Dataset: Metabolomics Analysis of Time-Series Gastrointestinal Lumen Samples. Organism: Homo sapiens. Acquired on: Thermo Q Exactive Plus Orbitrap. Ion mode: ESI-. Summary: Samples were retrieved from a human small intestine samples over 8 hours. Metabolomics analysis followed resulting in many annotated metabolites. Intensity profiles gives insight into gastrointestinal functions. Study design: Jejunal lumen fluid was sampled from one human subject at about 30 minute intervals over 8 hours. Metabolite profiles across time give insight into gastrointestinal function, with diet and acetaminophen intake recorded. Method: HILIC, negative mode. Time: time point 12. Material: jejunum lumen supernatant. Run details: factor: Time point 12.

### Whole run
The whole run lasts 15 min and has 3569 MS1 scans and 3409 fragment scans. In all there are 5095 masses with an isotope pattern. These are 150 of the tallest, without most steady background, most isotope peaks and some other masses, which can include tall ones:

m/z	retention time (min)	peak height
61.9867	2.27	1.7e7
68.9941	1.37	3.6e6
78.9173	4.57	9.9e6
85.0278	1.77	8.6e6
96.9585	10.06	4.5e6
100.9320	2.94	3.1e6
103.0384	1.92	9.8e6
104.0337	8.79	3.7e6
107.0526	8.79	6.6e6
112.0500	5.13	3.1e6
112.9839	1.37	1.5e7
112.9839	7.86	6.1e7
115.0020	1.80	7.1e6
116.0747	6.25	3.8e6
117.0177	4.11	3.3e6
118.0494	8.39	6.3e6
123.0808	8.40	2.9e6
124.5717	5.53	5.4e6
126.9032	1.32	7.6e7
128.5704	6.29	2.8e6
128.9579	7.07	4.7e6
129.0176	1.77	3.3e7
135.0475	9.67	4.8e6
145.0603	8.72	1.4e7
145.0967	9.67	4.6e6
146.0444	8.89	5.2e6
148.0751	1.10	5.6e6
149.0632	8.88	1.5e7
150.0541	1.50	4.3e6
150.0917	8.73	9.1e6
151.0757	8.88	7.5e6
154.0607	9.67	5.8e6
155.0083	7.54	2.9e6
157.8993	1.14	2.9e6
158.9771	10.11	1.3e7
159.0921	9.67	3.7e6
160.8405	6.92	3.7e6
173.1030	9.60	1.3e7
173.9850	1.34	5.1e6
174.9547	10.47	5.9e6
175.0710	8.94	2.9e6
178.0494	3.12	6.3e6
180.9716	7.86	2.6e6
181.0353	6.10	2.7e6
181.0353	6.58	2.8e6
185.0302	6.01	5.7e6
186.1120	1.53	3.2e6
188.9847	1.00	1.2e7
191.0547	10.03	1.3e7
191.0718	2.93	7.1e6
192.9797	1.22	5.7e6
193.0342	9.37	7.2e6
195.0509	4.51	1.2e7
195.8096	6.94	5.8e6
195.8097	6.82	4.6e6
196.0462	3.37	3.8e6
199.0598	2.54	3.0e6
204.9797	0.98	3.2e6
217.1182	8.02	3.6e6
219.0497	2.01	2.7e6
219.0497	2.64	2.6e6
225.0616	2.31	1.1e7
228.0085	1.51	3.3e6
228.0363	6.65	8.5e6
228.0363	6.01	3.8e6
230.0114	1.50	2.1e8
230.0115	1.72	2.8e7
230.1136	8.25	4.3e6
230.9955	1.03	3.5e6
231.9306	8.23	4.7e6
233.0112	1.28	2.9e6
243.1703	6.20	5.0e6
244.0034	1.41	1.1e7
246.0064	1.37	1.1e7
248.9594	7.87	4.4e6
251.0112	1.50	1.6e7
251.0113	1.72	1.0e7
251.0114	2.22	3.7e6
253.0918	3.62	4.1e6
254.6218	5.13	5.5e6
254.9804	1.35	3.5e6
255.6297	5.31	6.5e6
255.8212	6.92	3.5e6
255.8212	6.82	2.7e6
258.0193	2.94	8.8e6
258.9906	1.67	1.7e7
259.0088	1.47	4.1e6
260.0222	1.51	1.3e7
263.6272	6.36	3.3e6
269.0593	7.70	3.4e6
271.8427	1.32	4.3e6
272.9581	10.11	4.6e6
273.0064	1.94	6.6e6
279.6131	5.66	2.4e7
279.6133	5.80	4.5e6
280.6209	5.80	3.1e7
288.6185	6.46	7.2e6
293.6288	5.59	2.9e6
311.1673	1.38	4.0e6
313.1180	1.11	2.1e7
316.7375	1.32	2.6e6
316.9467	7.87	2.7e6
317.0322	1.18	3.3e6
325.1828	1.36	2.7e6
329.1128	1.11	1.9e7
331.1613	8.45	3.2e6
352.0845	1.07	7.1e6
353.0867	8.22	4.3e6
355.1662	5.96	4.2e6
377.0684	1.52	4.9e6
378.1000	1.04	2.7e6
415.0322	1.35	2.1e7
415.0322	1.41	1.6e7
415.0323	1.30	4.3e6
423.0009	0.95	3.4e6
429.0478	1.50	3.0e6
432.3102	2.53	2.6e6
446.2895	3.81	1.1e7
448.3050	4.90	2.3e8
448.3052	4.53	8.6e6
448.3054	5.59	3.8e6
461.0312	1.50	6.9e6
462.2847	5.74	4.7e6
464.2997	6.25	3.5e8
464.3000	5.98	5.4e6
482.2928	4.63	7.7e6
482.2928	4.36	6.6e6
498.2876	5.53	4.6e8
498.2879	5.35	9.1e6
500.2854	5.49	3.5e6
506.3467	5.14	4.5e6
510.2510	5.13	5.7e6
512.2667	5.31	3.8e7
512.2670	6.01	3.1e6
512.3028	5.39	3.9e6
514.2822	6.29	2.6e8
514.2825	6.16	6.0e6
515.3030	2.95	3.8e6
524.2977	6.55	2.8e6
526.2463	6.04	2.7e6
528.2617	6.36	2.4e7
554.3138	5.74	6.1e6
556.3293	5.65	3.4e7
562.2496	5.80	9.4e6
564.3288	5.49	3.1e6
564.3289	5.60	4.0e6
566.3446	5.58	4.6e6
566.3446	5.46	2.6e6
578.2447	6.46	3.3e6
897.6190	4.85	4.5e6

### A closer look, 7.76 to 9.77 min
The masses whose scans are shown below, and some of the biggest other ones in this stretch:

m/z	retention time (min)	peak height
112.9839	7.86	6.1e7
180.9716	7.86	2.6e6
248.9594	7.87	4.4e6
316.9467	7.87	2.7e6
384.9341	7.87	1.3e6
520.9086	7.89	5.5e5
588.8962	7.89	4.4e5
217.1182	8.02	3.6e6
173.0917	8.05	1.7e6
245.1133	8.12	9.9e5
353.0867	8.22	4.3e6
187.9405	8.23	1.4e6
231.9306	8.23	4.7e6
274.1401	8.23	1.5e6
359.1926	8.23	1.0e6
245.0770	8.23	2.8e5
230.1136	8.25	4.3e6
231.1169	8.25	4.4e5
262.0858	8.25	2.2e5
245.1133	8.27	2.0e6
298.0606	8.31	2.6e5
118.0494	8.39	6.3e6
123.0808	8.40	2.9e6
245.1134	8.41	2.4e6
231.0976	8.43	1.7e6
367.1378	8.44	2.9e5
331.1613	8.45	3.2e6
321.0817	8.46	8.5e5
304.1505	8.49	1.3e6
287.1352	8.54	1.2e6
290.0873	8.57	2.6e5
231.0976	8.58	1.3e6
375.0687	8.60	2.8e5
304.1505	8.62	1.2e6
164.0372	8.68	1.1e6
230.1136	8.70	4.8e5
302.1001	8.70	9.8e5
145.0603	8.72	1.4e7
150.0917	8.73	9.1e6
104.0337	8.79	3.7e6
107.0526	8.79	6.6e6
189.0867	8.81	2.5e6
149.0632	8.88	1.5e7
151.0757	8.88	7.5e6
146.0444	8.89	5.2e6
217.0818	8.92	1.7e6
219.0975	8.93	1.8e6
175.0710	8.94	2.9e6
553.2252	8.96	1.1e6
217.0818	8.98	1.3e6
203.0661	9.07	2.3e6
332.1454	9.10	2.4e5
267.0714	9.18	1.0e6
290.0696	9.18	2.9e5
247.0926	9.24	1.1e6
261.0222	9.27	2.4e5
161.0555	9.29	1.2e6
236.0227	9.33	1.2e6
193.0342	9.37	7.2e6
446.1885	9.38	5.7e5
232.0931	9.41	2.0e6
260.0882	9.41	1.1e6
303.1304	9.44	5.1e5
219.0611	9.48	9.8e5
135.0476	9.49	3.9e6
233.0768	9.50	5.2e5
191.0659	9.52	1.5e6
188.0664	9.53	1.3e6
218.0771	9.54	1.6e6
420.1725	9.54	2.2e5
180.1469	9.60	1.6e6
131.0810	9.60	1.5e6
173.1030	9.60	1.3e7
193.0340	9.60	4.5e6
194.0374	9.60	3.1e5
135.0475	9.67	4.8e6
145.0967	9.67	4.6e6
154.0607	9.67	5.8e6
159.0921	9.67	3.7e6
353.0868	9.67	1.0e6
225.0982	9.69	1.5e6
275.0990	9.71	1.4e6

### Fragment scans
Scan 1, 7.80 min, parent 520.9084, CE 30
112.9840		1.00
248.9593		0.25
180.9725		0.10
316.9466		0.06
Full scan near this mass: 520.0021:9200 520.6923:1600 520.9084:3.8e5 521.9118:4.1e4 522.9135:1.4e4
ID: Reads as inorganic or metal-containing ion.

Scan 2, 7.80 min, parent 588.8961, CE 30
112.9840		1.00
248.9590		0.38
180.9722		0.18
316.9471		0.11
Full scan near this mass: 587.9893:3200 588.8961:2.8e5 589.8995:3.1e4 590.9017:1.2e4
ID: Reads as inorganic or metal-containing ion.

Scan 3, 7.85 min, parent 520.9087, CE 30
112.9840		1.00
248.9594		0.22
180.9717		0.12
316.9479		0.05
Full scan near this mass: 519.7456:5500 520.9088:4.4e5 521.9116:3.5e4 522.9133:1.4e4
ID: Reads as inorganic or metal-containing ion.

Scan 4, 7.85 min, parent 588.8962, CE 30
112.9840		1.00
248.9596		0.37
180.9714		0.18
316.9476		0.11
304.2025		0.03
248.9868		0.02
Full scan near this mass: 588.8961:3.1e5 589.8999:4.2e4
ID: Reads as inorganic or metal-containing ion.

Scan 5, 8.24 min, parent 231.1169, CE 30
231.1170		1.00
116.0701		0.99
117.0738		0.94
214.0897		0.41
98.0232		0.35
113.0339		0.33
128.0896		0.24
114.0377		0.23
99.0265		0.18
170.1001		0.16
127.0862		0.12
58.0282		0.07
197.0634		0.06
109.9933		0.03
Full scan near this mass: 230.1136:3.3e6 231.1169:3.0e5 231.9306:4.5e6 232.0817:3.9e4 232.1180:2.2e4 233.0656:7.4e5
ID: Ion formula C9H16N3O4-; adduct and structure open. The selected precursor is its M+1 isotope peak.

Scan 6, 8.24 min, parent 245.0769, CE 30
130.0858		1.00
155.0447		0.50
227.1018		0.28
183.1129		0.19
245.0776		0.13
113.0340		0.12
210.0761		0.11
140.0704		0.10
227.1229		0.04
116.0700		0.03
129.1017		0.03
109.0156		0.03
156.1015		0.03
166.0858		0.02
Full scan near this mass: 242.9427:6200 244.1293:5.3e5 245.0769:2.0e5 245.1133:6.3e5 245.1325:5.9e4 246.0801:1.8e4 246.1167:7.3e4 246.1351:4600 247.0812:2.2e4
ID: [M-H]- of C9H14N2O6; a weak lead is 5,6-Dihydrouridine, O=C1CCN(C2OC(CO)C(O)C2O)C(=O)N1 or something close to it. The spectrum may be mixed.
Chance of each structure for C9H14N2O6 [M-H]-:
  5,6-Dihydrouridine, O=C1CCN(C2OC(CO)C(O)C2O)C(=O)N1 (0.33)
  Imidazolidine-deoxycytidine, CC1(O)C(=O)NC(=O)N1C1CC(O)C(CO)O1 (0.03)
  other (0.64)
Fragment ions:
  113.0340: C4H5N2O2-
  130.0858: C6H12NO2-
  140.0704: C7H10NO2-
  155.0447: C6H7N2O3- (loss of C3H6O3)
  245.0776: C9H13N2O6- precursor

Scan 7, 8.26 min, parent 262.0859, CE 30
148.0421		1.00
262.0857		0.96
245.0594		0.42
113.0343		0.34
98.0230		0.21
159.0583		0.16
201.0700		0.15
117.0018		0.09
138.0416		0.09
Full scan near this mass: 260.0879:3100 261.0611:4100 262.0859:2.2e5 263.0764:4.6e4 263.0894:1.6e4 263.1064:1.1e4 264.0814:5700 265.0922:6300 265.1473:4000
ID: Low-mass fragments fit 113.0343 C4H5N2O2-, 98.0230 C4H4NO2-.

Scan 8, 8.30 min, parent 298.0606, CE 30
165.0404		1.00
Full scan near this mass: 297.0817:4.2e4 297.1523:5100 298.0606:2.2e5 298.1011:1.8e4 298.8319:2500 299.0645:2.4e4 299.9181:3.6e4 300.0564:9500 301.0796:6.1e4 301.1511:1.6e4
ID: Ion C10H12N5O4S-, likely [M-H]- of C10H13N5O4S; structure open. Likely class: Imidazopyrimidines.
Fragment ions:
  165.0404: C6H5N4O2-

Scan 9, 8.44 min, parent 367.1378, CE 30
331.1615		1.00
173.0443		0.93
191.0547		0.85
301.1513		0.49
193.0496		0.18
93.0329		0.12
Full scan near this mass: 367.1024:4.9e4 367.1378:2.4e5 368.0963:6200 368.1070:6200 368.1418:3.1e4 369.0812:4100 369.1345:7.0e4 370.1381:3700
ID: Ion C13H24ClN4O6-, likely [M+Cl]- of C13H24N4O6; structure open. Likely class: Polypeptides. Another ion of the same compound would help confirm this.
Fragment ions:
  93.0329: C6H5O-

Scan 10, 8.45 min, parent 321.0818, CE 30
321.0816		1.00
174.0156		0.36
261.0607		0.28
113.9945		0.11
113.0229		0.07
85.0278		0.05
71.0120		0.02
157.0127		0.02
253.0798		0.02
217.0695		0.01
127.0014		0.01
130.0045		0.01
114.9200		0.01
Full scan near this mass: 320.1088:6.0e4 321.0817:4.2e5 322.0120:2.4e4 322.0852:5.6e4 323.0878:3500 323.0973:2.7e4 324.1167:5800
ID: Low-mass fragments fit 113.0229 C5H5O3-. Formula candidates: C13H13N4O6- 0.13.

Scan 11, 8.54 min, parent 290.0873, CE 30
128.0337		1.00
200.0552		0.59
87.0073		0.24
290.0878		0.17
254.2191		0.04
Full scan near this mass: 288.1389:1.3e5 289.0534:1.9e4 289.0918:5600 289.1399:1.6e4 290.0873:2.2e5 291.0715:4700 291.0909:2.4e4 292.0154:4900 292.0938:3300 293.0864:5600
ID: Ion C11H16NO8-, likely [M-H]- of C11H17NO8; structure open. A better scan would help confirm this.
Chance of each structure for C11H17NO8 [M-H]-:
  O=C(O)C1CCC(=O)N1C1OC(CO)C(O)C(O)C1O (in silico) (0.11)
  N-Fructosyl pyroglutamate, O=C(O)C1CCC(=O)N1CC1(O)OC(CO)C(O)C1O (0.07)
  O=C(O)C1CCC(=O)N1CC1(O)OCC(O)C(O)C1O (0.06)
  O=C(O)C1CCC(=O)N1C1(CO)OC(CO)C(O)C1O (0.05)
  other (0.71)
Fragment ions:
  87.0073: C3H3O3-
  128.0337: C5H6NO3-
  200.0552: C8H10NO5- (loss of C3H6O3)
  290.0878: C11H16NO8- precursor

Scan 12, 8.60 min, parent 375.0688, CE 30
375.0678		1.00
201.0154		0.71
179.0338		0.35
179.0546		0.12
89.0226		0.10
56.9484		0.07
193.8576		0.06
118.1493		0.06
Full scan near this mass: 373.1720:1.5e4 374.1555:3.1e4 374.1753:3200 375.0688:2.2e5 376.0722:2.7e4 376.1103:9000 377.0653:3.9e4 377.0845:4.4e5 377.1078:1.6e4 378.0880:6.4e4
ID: [M+Na-2H]- of C16H18O9; probably Chlorogenic Acid, O=C(C=Cc1ccc(O)c(O)c1)OC1CC(O)(C(=O)O)CC(O)C1O or a near isomer. Another ion of the same compound would help confirm this.
Fragment ions:
  89.0226: C3H5O3-
  179.0338: C9H7O4-
  179.0546: C6H11O6-
  201.0154: C9H6NaO4-
  375.0678: C16H16NaO9- precursor

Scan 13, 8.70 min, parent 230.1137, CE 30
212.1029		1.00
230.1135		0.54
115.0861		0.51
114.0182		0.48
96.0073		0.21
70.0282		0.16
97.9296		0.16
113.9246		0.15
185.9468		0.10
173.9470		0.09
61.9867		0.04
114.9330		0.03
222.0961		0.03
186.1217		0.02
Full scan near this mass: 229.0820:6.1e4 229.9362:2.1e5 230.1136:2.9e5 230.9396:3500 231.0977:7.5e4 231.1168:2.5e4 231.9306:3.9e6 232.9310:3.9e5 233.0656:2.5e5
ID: Tentative composition C9H16N3O4-. Another ion of the same compound would help confirm this.
Fragment ions:
  70.0282: C3H4NO-
  96.0073: C4H2NO2-
  114.0182: C4H4NO3-
  115.0861: C5H11N2O-
  212.1029: C9H14N3O3- (loss of H2O)
  230.1135: C9H16N3O4- precursor

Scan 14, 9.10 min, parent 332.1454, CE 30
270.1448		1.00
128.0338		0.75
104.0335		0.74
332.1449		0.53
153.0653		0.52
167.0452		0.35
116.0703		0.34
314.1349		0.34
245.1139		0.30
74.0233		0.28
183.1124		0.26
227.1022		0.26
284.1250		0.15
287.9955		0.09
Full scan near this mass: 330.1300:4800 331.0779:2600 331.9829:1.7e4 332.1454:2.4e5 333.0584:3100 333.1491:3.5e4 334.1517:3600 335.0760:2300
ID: Ion formula C13H22N3O7-; adduct and structure open.
Fragment ions:
  74.0233: C2H4NO2-
  104.0335: C3H6NO3-
  116.0703: C5H10NO2-
  128.0338: C5H6NO3-
  153.0653: C7H9N2O2-
  167.0452: C7H7N2O3-
  183.1124: C9H15N2O2-
  227.1022: C10H15N2O4-
  332.1449: C13H22N3O7- precursor

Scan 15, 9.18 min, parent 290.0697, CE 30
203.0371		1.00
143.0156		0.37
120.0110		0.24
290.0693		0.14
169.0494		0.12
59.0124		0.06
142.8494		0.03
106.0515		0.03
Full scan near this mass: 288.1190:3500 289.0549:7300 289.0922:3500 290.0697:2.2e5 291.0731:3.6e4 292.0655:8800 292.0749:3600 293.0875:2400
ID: Ion C11H16NO6S-, likely [M-H]- of C11H17NO6S; structure open. Likely class: Carboxylic acids and derivatives.
Chance of each structure for C11H17NO6S [M-H]-:
  Hawkinsin, NC(CSC1CC(O)C=CC1(O)CC(=O)O)C(=O)O (0.44)
  CC(=O)OC1(O)C=CC(O)CC1SCC(N)C(=O)O (0.09)
  other (0.47)
Fragment ions:
  59.0124: C2H3O2-
  120.0110: C3H6NO2S-
  143.0156: C6H7O2S-
  169.0494: C8H9O4-
  203.0371: C8H11O4S- (loss of C3H5NO2)
  290.0693: C11H16NO6S- precursor

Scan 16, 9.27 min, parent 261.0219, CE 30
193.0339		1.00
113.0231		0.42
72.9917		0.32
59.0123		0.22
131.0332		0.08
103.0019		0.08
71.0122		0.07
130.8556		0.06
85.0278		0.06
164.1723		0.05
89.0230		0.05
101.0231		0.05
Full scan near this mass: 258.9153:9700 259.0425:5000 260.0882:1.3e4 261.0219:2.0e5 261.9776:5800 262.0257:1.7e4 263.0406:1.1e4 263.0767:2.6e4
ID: [M-H+HCOONa]- of C6H10O7; a weak lead is 2,3,4,5-tetrahydroxy-6-oxohexanoic acid, O=CC(O)C(O)C(O)C(O)C(=O)O or something close to it. Another ion of the same compound would help confirm this.
Fragment ions:
  71.0122: C3H3O2-
  72.9917: C2HO3-
  85.0278: C4H5O2-
  89.0230: C3H5O3-
  101.0231: C4H5O3-
  103.0019: C3H3O4-
  113.0231: C5H5O3-
  131.0332: C5H7O4-
  193.0339: C6H9O7- (loss of CHNaO2)

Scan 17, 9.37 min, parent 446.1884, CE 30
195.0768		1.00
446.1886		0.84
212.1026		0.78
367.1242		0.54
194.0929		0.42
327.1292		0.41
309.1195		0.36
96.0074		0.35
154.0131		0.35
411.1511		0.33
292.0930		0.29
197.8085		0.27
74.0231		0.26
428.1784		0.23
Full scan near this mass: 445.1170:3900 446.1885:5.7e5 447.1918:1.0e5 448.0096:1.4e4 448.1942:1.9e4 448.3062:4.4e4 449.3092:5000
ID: Low-mass fragments fit 154.0131 C6H4NO4-, 96.0074 C4H2NO2-.

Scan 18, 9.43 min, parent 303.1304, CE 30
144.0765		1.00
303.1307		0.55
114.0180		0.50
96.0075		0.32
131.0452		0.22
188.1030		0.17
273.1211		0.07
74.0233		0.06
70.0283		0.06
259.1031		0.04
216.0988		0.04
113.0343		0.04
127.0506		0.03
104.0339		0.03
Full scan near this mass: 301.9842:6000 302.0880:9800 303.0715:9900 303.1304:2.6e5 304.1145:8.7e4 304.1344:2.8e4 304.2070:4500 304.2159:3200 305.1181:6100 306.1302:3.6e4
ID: Formula candidates: C11H19N4O6- 0.67. Top candidate: [M-H]- of C11H20N4O6. Assuming C11H19N4O6-: peaks explained: 259.1031 C9H15N4O5-, 188.1030 C7H14N3O3-, 144.0765 C5H10N3O2-, 131.0452 C4H7N2O3-, 114.0180 C4H4NO3-, 96.0075 C4H2NO2-, 74.0233 C2H4NO2-, 70.0283 C3H4NO-.

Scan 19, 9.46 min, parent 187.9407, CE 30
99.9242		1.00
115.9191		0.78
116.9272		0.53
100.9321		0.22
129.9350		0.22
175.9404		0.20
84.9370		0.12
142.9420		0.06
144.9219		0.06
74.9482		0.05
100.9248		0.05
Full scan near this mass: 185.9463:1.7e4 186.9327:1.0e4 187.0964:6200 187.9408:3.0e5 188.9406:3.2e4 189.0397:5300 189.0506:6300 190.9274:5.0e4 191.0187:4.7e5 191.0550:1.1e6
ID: Reads as inorganic or metal-containing ion.

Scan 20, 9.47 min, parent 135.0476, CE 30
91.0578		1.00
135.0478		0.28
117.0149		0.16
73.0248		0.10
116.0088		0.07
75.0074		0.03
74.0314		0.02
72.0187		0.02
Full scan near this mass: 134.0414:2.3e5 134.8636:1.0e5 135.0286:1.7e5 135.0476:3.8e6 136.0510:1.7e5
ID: Neutral losses: CO2 to 91.0578. Formula candidates: C5H11O2S- 0.11.

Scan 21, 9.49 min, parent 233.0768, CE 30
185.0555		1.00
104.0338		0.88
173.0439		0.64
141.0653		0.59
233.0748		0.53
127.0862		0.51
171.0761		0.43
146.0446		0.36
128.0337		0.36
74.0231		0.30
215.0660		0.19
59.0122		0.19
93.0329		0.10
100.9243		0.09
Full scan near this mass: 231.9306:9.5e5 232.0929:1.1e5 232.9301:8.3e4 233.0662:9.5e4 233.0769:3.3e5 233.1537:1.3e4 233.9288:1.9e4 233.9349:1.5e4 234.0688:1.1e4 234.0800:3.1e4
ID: [M-H]- of C8H14N2O6; a weak lead is H-glu-ser-oh, NC(CCC(=O)O)C(=O)NC(CO)C(=O)O or something close to it. Likely class: Carboxylic acids and derivatives.
Fragment ions:
  74.0231: C2H4NO2-
  93.0329: C6H5O-
  104.0338: C3H6NO3-
  127.0862: C6H11N2O-
  128.0337: C5H6NO3-
  141.0653: C6H9N2O2- (loss of C2H4O4)
  146.0446: C5H8NO4- (loss of C3H5NO2)
  171.0761: C7H11N2O3- (loss of CH2O3)
  173.0439: C7H9O5- (loss of CH4N2O)
  185.0555: C7H9N2O4- (loss of CH4O2)
  215.0660: C8H11N2O5- (loss of H2O)
  233.0748: C8H13N2O6- precursor

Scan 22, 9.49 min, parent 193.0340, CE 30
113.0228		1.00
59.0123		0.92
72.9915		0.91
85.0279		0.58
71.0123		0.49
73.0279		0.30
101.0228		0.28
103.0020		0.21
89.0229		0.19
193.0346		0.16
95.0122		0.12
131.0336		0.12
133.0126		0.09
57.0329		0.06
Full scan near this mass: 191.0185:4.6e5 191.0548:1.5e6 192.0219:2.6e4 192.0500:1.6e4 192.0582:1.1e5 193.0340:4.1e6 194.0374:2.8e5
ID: [M-H]- of C6H10O7; a weak lead is 2,3,4,5-tetrahydroxy-6-oxohexanoic acid, O=CC(O)C(O)C(O)C(O)C(=O)O or something close to it. Likely class: Organooxygen compounds.
Fragment ions:
  59.0123: C2H3O2-
  71.0123: C3H3O2-
  72.9915: C2HO3-
  73.0279: C3H5O2-
  85.0279: C4H5O2-
  89.0229: C3H5O3-
  95.0122: C5H3O2-
  101.0228: C4H5O3- (loss of C2H4O4)
  103.0020: C3H3O4- (loss of C3H6O3)
  113.0228: C5H5O3- (loss of CH4O4)
  131.0336: C5H7O4- (loss of CH2O3)
  133.0126: C4H5O5- (loss of C2H4O2)
  193.0346: C6H9O7- precursor

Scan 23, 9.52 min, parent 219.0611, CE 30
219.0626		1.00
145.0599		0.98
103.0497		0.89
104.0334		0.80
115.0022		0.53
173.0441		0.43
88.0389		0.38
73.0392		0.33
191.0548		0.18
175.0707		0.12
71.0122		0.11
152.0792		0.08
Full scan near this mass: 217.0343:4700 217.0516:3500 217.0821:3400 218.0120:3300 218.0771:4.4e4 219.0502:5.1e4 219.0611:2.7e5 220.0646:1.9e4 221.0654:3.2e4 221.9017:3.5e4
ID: Neutral losses: CO2 to 175.0707, C2H2O3 to 145.0599. Low-mass fragments fit 145.0599 C5H9N2O3-, 115.0022 C4H3O4-, 103.0497 C3H7N2O2-, 88.0389 C3H6NO2-, 73.0392 C2H5N2O-.

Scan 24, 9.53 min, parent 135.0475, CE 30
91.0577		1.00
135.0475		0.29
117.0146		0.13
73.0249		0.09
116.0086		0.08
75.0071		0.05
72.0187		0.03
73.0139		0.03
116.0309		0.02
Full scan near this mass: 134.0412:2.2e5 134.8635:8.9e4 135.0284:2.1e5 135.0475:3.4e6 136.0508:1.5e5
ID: Neutral losses: CO2 to 91.0577. Formula candidates: C5H11O2S- 0.13.

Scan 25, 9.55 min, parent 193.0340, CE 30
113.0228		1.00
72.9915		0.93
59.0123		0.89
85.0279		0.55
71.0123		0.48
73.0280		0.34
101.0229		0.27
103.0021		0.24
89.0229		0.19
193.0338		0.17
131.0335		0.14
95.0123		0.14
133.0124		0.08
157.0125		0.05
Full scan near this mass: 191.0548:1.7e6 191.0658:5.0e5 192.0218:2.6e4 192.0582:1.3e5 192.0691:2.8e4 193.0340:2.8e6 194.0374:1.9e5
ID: [M-H]- of C6H10O7; a weak lead is 2,3,4,5-tetrahydroxy-6-oxohexanoic acid, O=CC(O)C(O)C(O)C(O)C(=O)O or something close to it. Likely class: Organooxygen compounds.
Fragment ions:
  59.0123: C2H3O2-
  71.0123: C3H3O2-
  72.9915: C2HO3-
  73.0280: C3H5O2-
  85.0279: C4H5O2-
  89.0229: C3H5O3-
  95.0123: C5H3O2-
  101.0229: C4H5O3- (loss of C2H4O4)
  103.0021: C3H3O4- (loss of C3H6O3)
  113.0228: C5H5O3- (loss of CH4O4)
  131.0335: C5H7O4- (loss of CH2O3)
  133.0124: C4H5O5- (loss of C2H4O2)
  157.0125: C6H5O5- (loss of 2 H2O)
  193.0338: C6H9O7- precursor

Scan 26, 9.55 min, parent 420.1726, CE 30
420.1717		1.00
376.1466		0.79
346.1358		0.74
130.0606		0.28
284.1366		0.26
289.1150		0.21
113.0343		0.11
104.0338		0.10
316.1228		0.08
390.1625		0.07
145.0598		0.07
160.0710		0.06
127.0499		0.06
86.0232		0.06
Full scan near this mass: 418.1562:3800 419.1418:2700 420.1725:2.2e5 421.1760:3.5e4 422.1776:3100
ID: Low-mass fragments fit 145.0598 C5H9N2O3-, 127.0499 C5H7N2O2-, 113.0343 C4H5N2O2-, 104.0338 C3H6NO3-, 86.0232 C3H4NO2-.

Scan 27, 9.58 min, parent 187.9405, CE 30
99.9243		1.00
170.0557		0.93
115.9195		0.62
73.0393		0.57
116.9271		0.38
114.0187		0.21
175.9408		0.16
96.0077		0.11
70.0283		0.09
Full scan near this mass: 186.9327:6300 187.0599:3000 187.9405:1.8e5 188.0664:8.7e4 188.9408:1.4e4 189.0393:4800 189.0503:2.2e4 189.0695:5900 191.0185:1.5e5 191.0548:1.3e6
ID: Reads as metal adduct ion.

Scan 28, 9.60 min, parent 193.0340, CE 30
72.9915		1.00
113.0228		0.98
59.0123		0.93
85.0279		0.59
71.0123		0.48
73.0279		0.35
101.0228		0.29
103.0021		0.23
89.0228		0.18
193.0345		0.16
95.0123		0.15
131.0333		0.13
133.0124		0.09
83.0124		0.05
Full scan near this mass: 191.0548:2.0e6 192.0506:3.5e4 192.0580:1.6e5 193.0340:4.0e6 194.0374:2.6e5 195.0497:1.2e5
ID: [M-H]- of C6H10O7; a weak lead is 2,3,4,5-tetrahydroxy-6-oxohexanoic acid, O=CC(O)C(O)C(O)C(O)C(=O)O or something close to it. Likely class: Organooxygen compounds.
Fragment ions:
  59.0123: C2H3O2-
  71.0123: C3H3O2-
  72.9915: C2HO3-
  73.0279: C3H5O2-
  83.0124: C4H3O2-
  85.0279: C4H5O2-
  89.0228: C3H5O3-
  95.0123: C5H3O2-
  101.0228: C4H5O3- (loss of C2H4O4)
  103.0021: C3H3O4- (loss of C3H6O3)
  113.0228: C5H5O3- (loss of CH4O4)
  131.0333: C5H7O4- (loss of CH2O3)
  133.0124: C4H5O5- (loss of C2H4O2)
  193.0345: C6H9O7- precursor

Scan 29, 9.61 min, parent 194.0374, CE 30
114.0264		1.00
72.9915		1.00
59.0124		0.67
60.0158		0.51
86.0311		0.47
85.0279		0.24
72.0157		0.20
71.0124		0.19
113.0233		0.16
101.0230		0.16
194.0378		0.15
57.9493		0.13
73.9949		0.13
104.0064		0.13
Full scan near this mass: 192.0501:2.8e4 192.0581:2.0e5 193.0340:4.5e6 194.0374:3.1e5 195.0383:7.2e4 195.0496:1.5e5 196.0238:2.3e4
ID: Tentative composition C6H9O7-. The selected precursor is its M+1 isotope peak.

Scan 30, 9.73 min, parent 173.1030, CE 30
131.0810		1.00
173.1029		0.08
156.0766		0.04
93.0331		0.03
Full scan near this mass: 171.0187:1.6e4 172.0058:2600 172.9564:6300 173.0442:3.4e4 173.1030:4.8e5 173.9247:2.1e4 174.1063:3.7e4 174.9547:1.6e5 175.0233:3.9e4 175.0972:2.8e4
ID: Tentatively Arginine, NC(N)=NCCCC(N)C(=O)O (C6H14N4O2, [M-H]-). Likely class: Carboxylic acids and derivatives.
Chance of each structure for C6H14N4O2 [M-H]-:
  Arginine, NC(N)=NCCCC(N)C(=O)O (0.64)
  other (0.36)
Fragment ions:
  131.0810: C5H11N2O2- (loss of CH2N2)
  156.0766: C6H10N3O2- (loss of NH3)
  173.1029: C6H13N4O2- precursor

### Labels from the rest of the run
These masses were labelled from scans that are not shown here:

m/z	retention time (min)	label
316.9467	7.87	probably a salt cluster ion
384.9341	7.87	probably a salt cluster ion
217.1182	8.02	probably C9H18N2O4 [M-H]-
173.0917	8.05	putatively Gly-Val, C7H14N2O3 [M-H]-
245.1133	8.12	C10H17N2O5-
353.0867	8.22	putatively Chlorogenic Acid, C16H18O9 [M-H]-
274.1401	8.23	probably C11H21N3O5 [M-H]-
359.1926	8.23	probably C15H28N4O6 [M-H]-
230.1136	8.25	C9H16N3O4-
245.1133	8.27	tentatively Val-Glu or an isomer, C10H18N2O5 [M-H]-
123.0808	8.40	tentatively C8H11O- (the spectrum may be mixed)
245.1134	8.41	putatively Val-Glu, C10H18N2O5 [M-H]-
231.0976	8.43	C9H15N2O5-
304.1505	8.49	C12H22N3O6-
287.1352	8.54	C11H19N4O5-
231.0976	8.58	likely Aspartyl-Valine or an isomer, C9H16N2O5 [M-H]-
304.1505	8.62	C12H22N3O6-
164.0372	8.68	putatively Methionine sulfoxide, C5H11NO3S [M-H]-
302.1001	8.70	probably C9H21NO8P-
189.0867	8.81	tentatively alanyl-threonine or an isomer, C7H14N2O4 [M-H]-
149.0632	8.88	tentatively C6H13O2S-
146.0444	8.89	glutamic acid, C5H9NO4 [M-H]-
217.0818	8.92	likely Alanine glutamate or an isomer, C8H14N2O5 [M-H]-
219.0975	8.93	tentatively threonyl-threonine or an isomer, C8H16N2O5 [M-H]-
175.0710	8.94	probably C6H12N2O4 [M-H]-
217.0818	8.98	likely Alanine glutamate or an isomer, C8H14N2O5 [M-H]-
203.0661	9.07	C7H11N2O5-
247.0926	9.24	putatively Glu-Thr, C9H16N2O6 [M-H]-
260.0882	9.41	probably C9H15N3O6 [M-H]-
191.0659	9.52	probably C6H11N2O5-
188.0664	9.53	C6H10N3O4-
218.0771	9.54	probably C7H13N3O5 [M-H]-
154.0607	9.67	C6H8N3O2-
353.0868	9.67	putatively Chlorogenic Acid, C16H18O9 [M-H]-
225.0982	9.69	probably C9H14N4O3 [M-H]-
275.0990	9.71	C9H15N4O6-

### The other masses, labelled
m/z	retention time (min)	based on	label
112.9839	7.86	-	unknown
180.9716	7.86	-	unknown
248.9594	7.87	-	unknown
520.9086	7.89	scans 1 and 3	probably an inorganic or metal-containing ion
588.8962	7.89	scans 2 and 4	probably an inorganic or metal-containing ion
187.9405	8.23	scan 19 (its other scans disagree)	probably an inorganic or metal-containing ion
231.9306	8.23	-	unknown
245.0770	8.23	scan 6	tentatively 5,6-Dihydrouridine or an isomer, C9H14N2O6 [M-H]- (the spectrum may be mixed)
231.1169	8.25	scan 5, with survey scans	probably an isotope peak of 230.1136
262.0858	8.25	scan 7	unknown
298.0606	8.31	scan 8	probably C10H13N5O4S [M-H]-
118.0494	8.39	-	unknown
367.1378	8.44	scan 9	probably C13H24N4O6 [M+Cl]-
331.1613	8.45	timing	probably [M-H]- of the molecule that gives 367.1378 (C13H24N4O6)
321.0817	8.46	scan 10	unknown
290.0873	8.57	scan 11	probably C11H17NO8 [M-H]-
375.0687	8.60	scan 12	likely Chlorogenic Acid or an isomer, C16H18O9 [M+Na-2H]-
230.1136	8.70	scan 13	tentatively C9H16N3O4-
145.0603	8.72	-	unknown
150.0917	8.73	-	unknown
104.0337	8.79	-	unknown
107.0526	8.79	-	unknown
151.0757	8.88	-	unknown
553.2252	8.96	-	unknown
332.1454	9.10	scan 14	C13H22N3O7-
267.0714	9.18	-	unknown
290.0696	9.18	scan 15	probably C11H17NO6S [M-H]-
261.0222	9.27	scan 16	tentatively 2,3,4,5-tetrahydroxy-6-oxohexanoic acid or an isomer, C6H10O7 [M-H+HCOONa]-
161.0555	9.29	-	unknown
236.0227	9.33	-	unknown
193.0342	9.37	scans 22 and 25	tentatively 2,3,4,5-tetrahydroxy-6-oxohexanoic acid or an isomer, C6H10O7 [M-H]-
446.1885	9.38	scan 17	unknown
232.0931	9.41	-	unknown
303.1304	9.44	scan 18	unknown
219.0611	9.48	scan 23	unknown
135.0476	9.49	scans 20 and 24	unknown
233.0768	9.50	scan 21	tentatively H-glu-ser-oh or an isomer, C8H14N2O6 [M-H]-
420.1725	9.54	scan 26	unknown
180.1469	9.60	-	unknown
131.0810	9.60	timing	probably an in-source fragment of the molecule that gives 173.1030 (tentatively Arginine)
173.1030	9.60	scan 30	tentatively Arginine, C6H14N4O2 [M-H]-
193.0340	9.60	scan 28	tentatively 2,3,4,5-tetrahydroxy-6-oxohexanoic acid or an isomer, C6H10O7 [M-H]-
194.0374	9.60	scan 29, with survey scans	probably an isotope peak of 193.0340
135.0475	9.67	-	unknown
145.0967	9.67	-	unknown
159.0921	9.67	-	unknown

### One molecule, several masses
- At 8.44 min, 2 masses probably come from one molecule, C13H24N4O6: 367.1378 [M+Cl]- and 331.1613 [M-H]-.
- At 9.60 min, 2 masses probably come from one molecule, tentatively Arginine (C6H14N4O2): 173.1030 [M-H]- and 131.0810 fragment.